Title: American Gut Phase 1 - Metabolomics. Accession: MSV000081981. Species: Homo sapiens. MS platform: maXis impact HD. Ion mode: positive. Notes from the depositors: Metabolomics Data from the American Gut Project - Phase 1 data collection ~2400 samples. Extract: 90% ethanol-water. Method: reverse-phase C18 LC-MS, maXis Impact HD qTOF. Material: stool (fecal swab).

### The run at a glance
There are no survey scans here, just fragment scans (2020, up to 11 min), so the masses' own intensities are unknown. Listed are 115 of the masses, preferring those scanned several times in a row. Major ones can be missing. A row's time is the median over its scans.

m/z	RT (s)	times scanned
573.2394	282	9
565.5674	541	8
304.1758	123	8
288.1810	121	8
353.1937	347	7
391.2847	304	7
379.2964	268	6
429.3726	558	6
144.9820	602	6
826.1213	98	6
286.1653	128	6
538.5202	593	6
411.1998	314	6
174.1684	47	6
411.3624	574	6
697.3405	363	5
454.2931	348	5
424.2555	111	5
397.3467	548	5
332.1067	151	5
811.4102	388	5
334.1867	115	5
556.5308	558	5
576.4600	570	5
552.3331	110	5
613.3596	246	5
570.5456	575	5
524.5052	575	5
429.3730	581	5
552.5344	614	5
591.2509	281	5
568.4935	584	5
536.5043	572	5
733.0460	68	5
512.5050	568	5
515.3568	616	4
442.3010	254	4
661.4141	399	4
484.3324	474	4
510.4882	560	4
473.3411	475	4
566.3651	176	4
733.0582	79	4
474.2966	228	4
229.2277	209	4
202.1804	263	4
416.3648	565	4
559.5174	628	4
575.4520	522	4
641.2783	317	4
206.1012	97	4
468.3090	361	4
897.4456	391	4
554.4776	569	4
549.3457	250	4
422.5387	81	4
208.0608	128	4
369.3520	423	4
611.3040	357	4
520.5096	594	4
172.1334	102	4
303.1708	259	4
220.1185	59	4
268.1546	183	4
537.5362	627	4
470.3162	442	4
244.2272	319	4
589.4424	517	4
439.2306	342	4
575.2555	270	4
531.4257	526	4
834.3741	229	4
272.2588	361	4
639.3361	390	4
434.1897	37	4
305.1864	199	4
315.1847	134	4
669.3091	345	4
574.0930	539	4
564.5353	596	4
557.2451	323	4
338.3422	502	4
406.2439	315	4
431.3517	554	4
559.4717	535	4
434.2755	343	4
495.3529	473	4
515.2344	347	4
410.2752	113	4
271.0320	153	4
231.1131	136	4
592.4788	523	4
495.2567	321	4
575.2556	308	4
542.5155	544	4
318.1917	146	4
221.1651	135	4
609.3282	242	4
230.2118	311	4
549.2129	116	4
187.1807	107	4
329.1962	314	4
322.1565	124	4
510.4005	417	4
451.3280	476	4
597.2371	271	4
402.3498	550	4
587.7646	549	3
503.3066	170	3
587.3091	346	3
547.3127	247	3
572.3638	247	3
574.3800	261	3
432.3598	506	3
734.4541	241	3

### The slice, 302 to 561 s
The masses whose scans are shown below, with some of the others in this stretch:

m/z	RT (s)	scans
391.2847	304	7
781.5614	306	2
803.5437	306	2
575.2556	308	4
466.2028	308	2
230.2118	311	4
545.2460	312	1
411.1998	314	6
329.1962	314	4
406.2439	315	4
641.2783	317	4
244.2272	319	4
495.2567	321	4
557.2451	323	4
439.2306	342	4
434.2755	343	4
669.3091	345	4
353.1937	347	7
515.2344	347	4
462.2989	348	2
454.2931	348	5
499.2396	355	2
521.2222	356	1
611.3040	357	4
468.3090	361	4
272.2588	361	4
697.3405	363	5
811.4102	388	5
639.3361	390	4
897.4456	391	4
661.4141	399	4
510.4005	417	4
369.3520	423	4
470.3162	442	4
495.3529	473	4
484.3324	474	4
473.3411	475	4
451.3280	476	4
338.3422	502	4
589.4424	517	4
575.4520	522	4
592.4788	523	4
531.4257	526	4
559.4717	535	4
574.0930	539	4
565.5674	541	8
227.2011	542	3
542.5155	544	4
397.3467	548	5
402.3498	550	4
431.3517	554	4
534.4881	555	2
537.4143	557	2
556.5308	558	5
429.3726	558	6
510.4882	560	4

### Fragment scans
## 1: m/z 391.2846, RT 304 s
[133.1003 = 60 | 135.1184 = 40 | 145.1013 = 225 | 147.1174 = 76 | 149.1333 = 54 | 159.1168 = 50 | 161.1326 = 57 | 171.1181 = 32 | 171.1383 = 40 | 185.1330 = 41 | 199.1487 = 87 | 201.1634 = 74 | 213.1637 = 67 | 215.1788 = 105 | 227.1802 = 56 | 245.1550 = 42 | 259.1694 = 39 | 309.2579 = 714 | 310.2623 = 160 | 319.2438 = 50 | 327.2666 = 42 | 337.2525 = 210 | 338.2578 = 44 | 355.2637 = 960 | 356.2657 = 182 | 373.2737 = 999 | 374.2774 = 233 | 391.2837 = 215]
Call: Level 3: C24H38O4 | [M+H]+ | 12-Ketolithocholic acid or isomer | CC(CCC(=O)O)C1CCC2C3CCC4CC(O)CCC4(C)C3CC(=O)C12C.
Peaks: m/z 391.2837 C24H39O4+ precursor | m/z 373.2737 C24H37O3+ (loss of H2O) | m/z 355.2637 C24H35O2+ (loss of 2 H2O) | m/z 337.2525 C24H33O+ (loss of 3 H2O) | m/z 309.2579 C23H33+ | m/z 259.1694 C17H23O2+ (loss of C7H16O2) | m/z 215.1788 C16H23+ (loss of C8H16O4) | m/z 213.1637 C16H21+ (loss of C8H18O4) | m/z 201.1634 C15H21+ (loss of C9H18O4) | m/z 199.1487 C15H19+ (loss of C9H20O4) | m/z 185.1330 C14H17+ | m/z 161.1326 C12H17+ | m/z 159.1168 C12H15+ | m/z 147.1174 C11H15+ | m/z 145.1013 C11H13+ | m/z 133.1003 C10H13+

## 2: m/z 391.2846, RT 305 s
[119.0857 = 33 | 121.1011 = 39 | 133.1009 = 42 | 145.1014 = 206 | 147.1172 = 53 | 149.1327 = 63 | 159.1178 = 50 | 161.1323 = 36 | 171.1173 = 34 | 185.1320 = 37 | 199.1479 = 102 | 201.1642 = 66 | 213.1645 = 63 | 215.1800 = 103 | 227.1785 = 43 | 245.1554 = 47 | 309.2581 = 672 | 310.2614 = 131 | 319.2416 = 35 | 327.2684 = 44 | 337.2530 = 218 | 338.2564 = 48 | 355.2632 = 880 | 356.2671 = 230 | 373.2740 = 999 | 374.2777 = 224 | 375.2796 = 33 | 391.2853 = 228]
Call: Neutral formula C24H38O4 ([M+H]+); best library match 12-Ketolithocholic acid, SMILES CC(CCC(=O)O)C1CCC2C3CCC4CC(O)CCC4(C)C3CC(=O)C12C.
Peaks: m/z 391.2853 C24H39O4+ precursor | m/z 373.2740 C24H37O3+ (loss of H2O) | m/z 355.2632 C24H35O2+ (loss of 2 H2O) | m/z 337.2530 C24H33O+ (loss of 3 H2O) | m/z 327.2684 C23H35O+ (loss of CH2O2 + H2O) | m/z 319.2416 C24H31+ | m/z 309.2581 C23H33+ | m/z 227.1785 C17H23+ (loss of C7H16O4) | m/z 215.1800 C16H23+ (loss of C8H16O4) | m/z 213.1645 C16H21+ (loss of C8H18O4) | m/z 201.1642 C15H21+ (loss of C9H18O4) | m/z 199.1479 C15H19+ (loss of C9H20O4) | m/z 161.1323 C12H17+ | m/z 149.1327 C11H17+ | m/z 145.1014 C11H13+

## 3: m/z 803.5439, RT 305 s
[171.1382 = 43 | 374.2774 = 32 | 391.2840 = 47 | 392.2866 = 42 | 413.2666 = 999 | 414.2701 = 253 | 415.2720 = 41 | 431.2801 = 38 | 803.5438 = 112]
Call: Appears at about the same time as scan 2, and the two masses fit one molecule, C24H38O4, as [M+H]+ there and [2M+Na]+ here. The ion is then C48H76NaO8+.
Peaks: m/z 803.5438 C48H76NaO8+ precursor | m/z 413.2666 C24H38NaO4+ | m/z 391.2840 C24H39O4+ | m/z 171.1382 C10H19O2+

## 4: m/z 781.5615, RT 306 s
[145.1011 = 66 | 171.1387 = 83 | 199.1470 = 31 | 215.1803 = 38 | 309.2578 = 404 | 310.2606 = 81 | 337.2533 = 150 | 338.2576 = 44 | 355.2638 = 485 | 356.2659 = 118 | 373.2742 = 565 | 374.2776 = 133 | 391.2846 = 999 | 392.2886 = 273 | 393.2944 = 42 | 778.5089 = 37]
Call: Comes out with scan 2, and the two masses fit one molecule, C24H38O4, as [M+H]+ there and [2M+H]+ here. So this ion is probably C48H77O8+.
Peaks: m/z 391.2846 C24H39O4+ | m/z 373.2742 C24H37O3+ | m/z 309.2578 C23H33+ | m/z 171.1387 C10H19O2+ | m/z 145.1011 C11H13+

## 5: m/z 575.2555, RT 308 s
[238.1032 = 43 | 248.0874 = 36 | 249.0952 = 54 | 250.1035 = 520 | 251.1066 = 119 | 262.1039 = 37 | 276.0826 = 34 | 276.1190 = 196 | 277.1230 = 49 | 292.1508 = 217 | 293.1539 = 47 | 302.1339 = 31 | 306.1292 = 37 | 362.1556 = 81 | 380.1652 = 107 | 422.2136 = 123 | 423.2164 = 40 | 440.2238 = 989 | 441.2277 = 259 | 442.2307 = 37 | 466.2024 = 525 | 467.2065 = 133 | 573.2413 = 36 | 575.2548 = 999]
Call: [M+H]+ of C33H35FN2O6: para-Hydroxyatorvastatin, CC(C)c1c(C(=O)Nc2ccc(O)cc2)c(-c2ccccc2)c(-c2ccc(F)cc2)n1CCC(O)CC(O)CC(=O)O, or an isomer much like it. (p = 0.97). Likely class: Pyrroles.
Ranked candidates for C33H35FN2O6 [M+H]+: para-Hydroxyatorvastatin, CC(C)c1c(C(=O)Nc2ccc(O)cc2)c(-c2ccccc2)c(-c2ccc(F)cc2)n1CCC(O)CC(O)CC(=O)O, p=0.41 | ortho-Hydroxyatorvastatin, CC(C)c1c(C(=O)Nc2ccccc2O)c(-c2ccccc2)c(-c2ccc(F)cc2)n1CCC(O)CC(O)CC(=O)O, p=0.12 | something else, p=0.47
Peaks: m/z 575.2548 C33H36FN2O6+ precursor | m/z 466.2024 C27H29FNO5+ (loss of C6H7NO) | m/z 422.2136 C29H27FN2+• | m/z 362.1556 C23H21FNO2+ | m/z 238.1032 C16H13FN+

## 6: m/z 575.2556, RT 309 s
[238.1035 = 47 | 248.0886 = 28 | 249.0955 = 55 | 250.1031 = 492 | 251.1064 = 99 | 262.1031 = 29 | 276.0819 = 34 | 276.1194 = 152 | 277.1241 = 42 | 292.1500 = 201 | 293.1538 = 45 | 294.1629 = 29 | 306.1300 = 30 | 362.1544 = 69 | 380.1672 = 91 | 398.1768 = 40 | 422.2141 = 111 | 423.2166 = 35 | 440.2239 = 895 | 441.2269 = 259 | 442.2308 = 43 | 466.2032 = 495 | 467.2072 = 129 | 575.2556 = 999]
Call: [M+H]+ of C33H35FN2O6: para-Hydroxyatorvastatin, CC(C)c1c(C(=O)Nc2ccc(O)cc2)c(-c2ccccc2)c(-c2ccc(F)cc2)n1CCC(O)CC(O)CC(=O)O, or an isomer much like it. (p = 0.97). Likely class: Pyrroles.
Ranked candidates for C33H35FN2O6 [M+H]+: para-Hydroxyatorvastatin, CC(C)c1c(C(=O)Nc2ccc(O)cc2)c(-c2ccccc2)c(-c2ccc(F)cc2)n1CCC(O)CC(O)CC(=O)O, p=0.42 | ortho-Hydroxyatorvastatin, CC(C)c1c(C(=O)Nc2ccccc2O)c(-c2ccccc2)c(-c2ccc(F)cc2)n1CCC(O)CC(O)CC(=O)O, p=0.12 | something else, p=0.46
Peaks: m/z 575.2556 C33H36FN2O6+ precursor | m/z 466.2032 C27H29FNO5+ (loss of C6H7NO) | m/z 440.2239 C32H28N2+• | m/z 422.2141 C29H27FN2+• | m/z 398.1768 C23H25FNO4+ (loss of C10H11NO2) | m/z 380.1672 C26H21FN2+• | m/z 292.1500 C20H19FN+ | m/z 250.1031 C17H13FN+

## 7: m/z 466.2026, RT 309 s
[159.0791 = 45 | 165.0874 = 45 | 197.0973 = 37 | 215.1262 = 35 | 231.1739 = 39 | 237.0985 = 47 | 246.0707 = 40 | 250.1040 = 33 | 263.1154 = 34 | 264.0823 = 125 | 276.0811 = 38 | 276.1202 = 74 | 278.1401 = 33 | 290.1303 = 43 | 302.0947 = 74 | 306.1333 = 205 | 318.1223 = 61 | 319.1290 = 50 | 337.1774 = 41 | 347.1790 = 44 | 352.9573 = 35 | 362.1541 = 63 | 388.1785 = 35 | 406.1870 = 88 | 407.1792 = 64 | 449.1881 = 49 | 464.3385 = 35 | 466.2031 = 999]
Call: Ion formula C27H29FNO5+; adduct and structure open. A better scan would help confirm this.

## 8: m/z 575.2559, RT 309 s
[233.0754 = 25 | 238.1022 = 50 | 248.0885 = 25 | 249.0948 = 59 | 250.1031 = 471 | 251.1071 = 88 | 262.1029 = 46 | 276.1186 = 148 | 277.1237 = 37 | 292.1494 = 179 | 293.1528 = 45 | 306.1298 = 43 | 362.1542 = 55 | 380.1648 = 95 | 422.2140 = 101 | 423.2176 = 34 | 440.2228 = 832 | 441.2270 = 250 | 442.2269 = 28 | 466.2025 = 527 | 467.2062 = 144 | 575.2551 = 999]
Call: [M+H]+ of C33H35FN2O6: para-Hydroxyatorvastatin, CC(C)c1c(C(=O)Nc2ccc(O)cc2)c(-c2ccccc2)c(-c2ccc(F)cc2)n1CCC(O)CC(O)CC(=O)O, or an isomer much like it. (p = 0.97).
Ranked candidates for C33H35FN2O6 [M+H]+: para-Hydroxyatorvastatin, CC(C)c1c(C(=O)Nc2ccc(O)cc2)c(-c2ccccc2)c(-c2ccc(F)cc2)n1CCC(O)CC(O)CC(=O)O, p=0.41 | ortho-Hydroxyatorvastatin, CC(C)c1c(C(=O)Nc2ccccc2O)c(-c2ccccc2)c(-c2ccc(F)cc2)n1CCC(O)CC(O)CC(=O)O, p=0.12 | something else, p=0.47
Peaks: m/z 575.2551 C33H36FN2O6+ precursor | m/z 466.2025 C27H29FNO5+ (loss of C6H7NO) | m/z 422.2140 C29H27FN2+• | m/z 292.1494 C20H19FN+ | m/z 276.1186 C19H15FN+ | m/z 262.1029 C18H13FN+ | m/z 250.1031 C17H13FN+ | m/z 238.1022 C16H13FN+

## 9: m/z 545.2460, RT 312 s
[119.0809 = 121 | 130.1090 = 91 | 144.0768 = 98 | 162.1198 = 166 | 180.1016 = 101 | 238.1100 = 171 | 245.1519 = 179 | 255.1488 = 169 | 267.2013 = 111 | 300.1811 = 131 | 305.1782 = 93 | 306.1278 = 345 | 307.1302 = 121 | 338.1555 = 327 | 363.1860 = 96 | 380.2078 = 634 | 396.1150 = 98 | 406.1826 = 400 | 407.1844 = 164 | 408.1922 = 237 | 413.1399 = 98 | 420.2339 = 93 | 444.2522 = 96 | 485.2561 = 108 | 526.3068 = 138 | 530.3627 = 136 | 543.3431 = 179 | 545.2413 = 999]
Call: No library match. No formula scored well. Small ions: 144.0768 C5H10N3O2+, 119.0809 C4H11N2O2+.

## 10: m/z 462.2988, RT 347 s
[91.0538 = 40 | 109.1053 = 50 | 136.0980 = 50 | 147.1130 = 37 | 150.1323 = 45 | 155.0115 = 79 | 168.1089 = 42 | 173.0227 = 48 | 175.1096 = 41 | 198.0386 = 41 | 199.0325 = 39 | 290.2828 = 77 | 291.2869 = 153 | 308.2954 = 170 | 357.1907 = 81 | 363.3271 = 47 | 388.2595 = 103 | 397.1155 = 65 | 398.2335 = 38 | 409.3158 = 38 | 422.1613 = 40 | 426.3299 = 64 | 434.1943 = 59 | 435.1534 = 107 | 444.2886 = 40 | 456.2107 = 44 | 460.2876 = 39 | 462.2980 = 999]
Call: Best ion formula, uncertain: C23H45NO6P+. The call may need more than this one scan.

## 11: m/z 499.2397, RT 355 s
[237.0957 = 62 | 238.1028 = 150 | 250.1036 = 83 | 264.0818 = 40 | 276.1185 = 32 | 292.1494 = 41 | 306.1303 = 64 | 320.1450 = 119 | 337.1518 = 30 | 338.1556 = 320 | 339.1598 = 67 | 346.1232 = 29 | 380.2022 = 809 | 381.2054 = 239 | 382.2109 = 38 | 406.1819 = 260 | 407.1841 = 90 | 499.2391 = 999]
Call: [M+H]+ of C31H31FN2O3, probably CC(C)c1c(C(=O)Nc2ccccc2)c(-c2ccccc2)c(-c2ccc(F)cc2)n1CCCCC(=O)O. (p = 0.73).
Ranked candidates for C31H31FN2O3 [M+H]+: CC(C)c1c(C(=O)Nc2ccccc2)c(-c2ccccc2)c(-c2ccc(F)cc2)n1CCCCC(=O)O, p=0.73 | something else, p=0.27
Peaks: m/z 499.2391 C31H32FN2O3+ precursor | m/z 406.1819 C25H25FNO3+ (loss of C6H7N) | m/z 380.2022 C24H27FNO2+ (loss of C7H5NO) | m/z 338.1556 C21H21FNO2+ (loss of C10H11NO) | m/z 320.1450 C21H19FNO+ (loss of C10H13NO2) | m/z 292.1494 C20H19FN+ | m/z 264.0818 C17H11FNO+ | m/z 238.1028 C16H13FN+

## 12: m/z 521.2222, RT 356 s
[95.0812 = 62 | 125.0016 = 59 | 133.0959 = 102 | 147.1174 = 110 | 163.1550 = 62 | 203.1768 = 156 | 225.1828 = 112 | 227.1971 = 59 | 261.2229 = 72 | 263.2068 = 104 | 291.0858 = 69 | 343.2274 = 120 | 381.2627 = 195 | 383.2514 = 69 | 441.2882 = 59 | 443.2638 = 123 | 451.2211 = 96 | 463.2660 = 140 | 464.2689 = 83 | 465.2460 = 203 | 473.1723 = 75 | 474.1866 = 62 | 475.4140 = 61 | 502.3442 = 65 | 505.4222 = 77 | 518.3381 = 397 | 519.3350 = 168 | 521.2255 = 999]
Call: Elutes with scan 11, and the two masses fit one molecule, C31H31FN2O3, as [M+H]+ there and [M+Na]+ here. Without that clue: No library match. No formula scored well. Small ions: 163.1550 C6H19N4O+.

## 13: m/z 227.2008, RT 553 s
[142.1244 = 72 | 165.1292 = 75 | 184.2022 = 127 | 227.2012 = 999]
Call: Best ion formula, uncertain: C14H27O2+.

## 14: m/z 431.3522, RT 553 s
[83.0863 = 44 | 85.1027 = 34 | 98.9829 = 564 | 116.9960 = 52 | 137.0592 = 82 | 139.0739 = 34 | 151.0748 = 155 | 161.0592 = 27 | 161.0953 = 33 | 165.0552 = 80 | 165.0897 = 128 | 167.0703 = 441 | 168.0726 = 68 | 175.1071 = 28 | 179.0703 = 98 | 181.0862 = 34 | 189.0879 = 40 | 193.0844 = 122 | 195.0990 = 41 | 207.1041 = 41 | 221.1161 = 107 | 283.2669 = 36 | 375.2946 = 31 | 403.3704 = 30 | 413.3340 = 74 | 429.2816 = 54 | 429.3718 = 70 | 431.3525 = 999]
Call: Best ion formula, uncertain: C28H47O3+. A better scan would help confirm this.

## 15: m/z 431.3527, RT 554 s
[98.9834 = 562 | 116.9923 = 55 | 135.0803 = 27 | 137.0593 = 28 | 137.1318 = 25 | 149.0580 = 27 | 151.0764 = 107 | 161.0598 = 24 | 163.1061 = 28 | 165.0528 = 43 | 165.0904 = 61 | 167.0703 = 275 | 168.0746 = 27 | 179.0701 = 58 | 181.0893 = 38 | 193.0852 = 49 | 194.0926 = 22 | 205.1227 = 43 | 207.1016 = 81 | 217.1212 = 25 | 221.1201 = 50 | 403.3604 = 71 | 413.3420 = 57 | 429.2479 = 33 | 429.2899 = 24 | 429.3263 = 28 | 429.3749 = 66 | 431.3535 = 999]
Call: Best ion formula, uncertain: C28H47O3+. A better scan would help confirm this.

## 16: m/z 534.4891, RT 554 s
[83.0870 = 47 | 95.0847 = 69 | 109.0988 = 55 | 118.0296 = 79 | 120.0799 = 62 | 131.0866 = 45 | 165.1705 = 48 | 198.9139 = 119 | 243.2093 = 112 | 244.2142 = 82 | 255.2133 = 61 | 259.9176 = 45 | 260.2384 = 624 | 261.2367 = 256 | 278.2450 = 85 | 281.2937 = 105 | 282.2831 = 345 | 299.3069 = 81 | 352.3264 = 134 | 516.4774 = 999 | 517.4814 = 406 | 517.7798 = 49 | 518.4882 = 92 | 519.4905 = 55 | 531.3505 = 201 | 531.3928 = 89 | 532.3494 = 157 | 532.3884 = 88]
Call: Likely formula C34H63NO3 ([M+H]+, ion C34H64NO3+).

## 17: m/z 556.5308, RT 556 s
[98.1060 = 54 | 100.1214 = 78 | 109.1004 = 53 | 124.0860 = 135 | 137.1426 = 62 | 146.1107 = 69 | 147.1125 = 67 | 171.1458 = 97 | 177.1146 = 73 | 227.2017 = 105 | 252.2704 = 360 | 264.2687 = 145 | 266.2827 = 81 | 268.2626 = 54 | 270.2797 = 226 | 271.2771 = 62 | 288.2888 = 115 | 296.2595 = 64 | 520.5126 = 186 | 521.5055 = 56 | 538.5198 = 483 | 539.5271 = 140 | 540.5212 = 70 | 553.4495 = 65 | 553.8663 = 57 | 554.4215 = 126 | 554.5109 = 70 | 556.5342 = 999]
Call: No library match. No formula scored well. Neutral losses: H2O to 538.5198. Small ions: 147.1125 C6H15N2O2+.

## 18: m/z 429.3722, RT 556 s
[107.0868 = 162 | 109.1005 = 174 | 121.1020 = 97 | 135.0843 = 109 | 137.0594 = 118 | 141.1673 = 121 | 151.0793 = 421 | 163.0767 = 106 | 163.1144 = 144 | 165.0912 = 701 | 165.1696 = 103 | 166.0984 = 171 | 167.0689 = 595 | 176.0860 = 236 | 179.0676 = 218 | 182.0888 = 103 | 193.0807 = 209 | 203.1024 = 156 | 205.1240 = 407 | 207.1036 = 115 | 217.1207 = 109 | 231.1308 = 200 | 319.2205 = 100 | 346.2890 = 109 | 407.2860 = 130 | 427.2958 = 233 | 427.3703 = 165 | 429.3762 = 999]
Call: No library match. No formula scored well. Small ions: 165.0912 C10H13O2+, 137.0594 C8H9O2+.

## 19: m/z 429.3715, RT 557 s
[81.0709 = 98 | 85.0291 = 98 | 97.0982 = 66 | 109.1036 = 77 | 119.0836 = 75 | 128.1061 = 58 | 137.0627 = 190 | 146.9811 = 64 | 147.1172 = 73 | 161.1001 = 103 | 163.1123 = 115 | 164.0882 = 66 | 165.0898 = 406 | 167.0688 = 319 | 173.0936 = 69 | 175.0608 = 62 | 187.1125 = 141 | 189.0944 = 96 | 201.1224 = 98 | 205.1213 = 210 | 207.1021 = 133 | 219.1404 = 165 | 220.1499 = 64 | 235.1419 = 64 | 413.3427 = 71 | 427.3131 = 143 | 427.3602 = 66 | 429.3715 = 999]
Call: Ion formula C29H49O2+; adduct and structure open. A better scan would help confirm this.

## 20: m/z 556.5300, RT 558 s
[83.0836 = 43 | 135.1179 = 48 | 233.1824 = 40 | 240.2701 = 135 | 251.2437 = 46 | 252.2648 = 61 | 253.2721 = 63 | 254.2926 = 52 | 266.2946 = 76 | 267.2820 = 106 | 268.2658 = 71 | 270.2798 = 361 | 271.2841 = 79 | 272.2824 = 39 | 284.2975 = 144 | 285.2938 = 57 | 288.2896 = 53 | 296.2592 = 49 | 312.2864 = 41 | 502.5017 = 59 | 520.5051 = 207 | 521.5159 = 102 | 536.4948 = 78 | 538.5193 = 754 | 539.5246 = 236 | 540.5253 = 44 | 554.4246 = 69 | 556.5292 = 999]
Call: Ion formula C34H70NO4+; adduct and structure open. A better scan would help confirm this.

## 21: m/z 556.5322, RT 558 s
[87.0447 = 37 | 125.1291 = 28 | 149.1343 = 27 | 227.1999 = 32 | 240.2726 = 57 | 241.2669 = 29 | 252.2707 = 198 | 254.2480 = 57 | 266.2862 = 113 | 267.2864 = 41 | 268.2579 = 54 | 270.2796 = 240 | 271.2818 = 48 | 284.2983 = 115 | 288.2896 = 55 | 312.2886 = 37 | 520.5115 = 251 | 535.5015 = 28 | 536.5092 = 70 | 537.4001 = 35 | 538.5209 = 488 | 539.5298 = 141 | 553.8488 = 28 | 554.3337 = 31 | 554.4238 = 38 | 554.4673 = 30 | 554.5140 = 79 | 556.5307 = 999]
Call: Best ion formula, uncertain: C34H70NO4+. A better scan would help confirm this.

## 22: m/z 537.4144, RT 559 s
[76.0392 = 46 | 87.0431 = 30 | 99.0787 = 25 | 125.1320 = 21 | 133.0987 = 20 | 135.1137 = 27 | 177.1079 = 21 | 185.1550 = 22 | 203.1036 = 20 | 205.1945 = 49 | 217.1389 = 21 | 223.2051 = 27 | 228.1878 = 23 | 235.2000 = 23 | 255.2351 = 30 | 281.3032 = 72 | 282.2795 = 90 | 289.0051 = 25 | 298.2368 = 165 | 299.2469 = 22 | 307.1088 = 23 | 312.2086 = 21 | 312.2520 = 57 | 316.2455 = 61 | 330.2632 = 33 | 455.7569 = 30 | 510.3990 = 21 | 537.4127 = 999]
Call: Best ion formula, uncertain: C30H58NaO6+. This ion alone may not settle the call.

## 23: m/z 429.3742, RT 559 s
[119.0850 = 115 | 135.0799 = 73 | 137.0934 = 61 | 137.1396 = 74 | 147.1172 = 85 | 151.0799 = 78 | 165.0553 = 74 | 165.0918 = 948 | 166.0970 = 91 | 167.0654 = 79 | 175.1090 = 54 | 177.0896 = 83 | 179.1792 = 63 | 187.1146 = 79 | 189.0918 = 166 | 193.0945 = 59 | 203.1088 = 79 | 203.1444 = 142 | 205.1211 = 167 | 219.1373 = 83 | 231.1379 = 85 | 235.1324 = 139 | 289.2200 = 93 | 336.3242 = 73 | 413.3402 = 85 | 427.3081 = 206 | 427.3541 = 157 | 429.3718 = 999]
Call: Ion formula C29H49O2+; adduct and structure open. A better scan would help confirm this. (p = 0.95).
Peaks: m/z 429.3718 C29H49O2+ precursor | m/z 413.3402 C28H45O2+ (loss of CH4) | m/z 231.1379 C15H19O2+ (loss of C14H30) | m/z 219.1373 C14H19O2+ | m/z 205.1211 C13H17O2+ | m/z 179.1792 C13H23+ | m/z 165.0918 C10H13O2+ | m/z 147.1172 C11H15+ | m/z 135.0799 C9H11O+ | m/z 119.0850 C9H11+

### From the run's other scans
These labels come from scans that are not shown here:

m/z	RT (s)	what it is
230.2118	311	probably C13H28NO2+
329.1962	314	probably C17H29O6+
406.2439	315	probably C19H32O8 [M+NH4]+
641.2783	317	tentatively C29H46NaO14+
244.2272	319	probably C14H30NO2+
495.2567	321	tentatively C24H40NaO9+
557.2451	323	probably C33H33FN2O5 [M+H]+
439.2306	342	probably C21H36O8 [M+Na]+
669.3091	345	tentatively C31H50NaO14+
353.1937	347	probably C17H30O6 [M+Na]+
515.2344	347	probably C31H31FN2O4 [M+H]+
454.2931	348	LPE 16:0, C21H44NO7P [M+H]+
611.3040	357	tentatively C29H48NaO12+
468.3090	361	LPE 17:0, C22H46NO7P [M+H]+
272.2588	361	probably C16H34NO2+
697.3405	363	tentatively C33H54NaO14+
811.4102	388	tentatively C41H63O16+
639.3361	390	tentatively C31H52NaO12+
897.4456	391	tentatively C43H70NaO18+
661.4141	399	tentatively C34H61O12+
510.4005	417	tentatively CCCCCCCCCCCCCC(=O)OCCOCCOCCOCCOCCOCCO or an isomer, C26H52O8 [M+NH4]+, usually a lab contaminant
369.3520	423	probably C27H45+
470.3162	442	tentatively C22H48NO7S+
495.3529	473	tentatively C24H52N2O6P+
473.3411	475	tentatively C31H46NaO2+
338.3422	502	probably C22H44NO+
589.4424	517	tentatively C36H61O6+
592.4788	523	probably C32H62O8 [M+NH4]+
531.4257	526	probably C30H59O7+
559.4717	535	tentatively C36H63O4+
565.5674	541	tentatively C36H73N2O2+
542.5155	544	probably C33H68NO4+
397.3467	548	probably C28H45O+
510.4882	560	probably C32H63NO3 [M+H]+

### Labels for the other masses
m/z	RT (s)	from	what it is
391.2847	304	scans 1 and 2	putatively 12-Ketolithocholic acid, C24H38O4 [M+H]+
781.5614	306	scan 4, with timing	probably [2M+H]+ of the molecule that gives 391.2847 (putatively 12-Ketolithocholic acid)
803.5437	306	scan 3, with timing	probably [2M+Na]+ of the molecule that gives 391.2847 (putatively 12-Ketolithocholic acid)
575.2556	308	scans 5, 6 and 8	para-Hydroxyatorvastatin or an isomer, C33H35FN2O6 [M+H]+
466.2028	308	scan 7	probably C27H29FNO5+
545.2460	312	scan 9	unlabelled
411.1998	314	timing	probably [M+Na]+ of the molecule that gives 406.2439 (C19H32O8)
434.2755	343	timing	probably [M+NH4]+ of the molecule that gives 439.2306 (C21H36O8)
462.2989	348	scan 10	tentatively C23H45NO6P+
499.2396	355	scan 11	likely CC(C)c1c(C(=O)Nc2ccccc2)c(-c2ccccc2)c(-c2ccc(F)cc2)n1CCCCC(=O)O, C31H31FN2O3 [M+H]+
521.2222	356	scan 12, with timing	probably [M+Na]+ of the molecule that gives 499.2396 (C31H31FN2O3)
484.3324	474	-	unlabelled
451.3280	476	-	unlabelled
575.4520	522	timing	probably [M+H]+ of the molecule that gives 592.4788 (C32H62O8)
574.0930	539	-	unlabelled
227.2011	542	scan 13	tentatively C14H27O2+
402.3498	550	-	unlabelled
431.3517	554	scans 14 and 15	tentatively C28H47O3+
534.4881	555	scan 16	probably C34H63NO3 [M+H]+
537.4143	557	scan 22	tentatively C30H58NaO6+
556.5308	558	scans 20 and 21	probably C34H70NO4+
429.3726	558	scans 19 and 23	probably C29H49O2+

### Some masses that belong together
- At 304 s, 3 masses probably come from one molecule, putatively 12-Ketolithocholic acid (C24H38O4): 391.2847 [M+H]+, 781.5614 [2M+H]+ and 803.5437 [2M+Na]+.
- At 315 s, 2 masses probably come from one molecule, C19H32O8: 406.2439 [M+NH4]+ and 411.1998 [M+Na]+.
- At 342 s, 2 masses probably come from one molecule, C21H36O8: 439.2306 [M+Na]+ and 434.2755 [M+NH4]+.
- At 355 s, 2 masses probably come from one molecule, likely CC(C)c1c(C(=O)Nc2ccccc2)c(-c2ccccc2)c(-c2ccc(F)cc2)n1CCCCC(=O)O (C31H31FN2O3): 499.2396 [M+H]+ and 521.2222 [M+Na]+.
- At 523 s, 2 masses probably come from one molecule, C32H62O8: 592.4788 [M+NH4]+ and 575.4520 [M+H]+.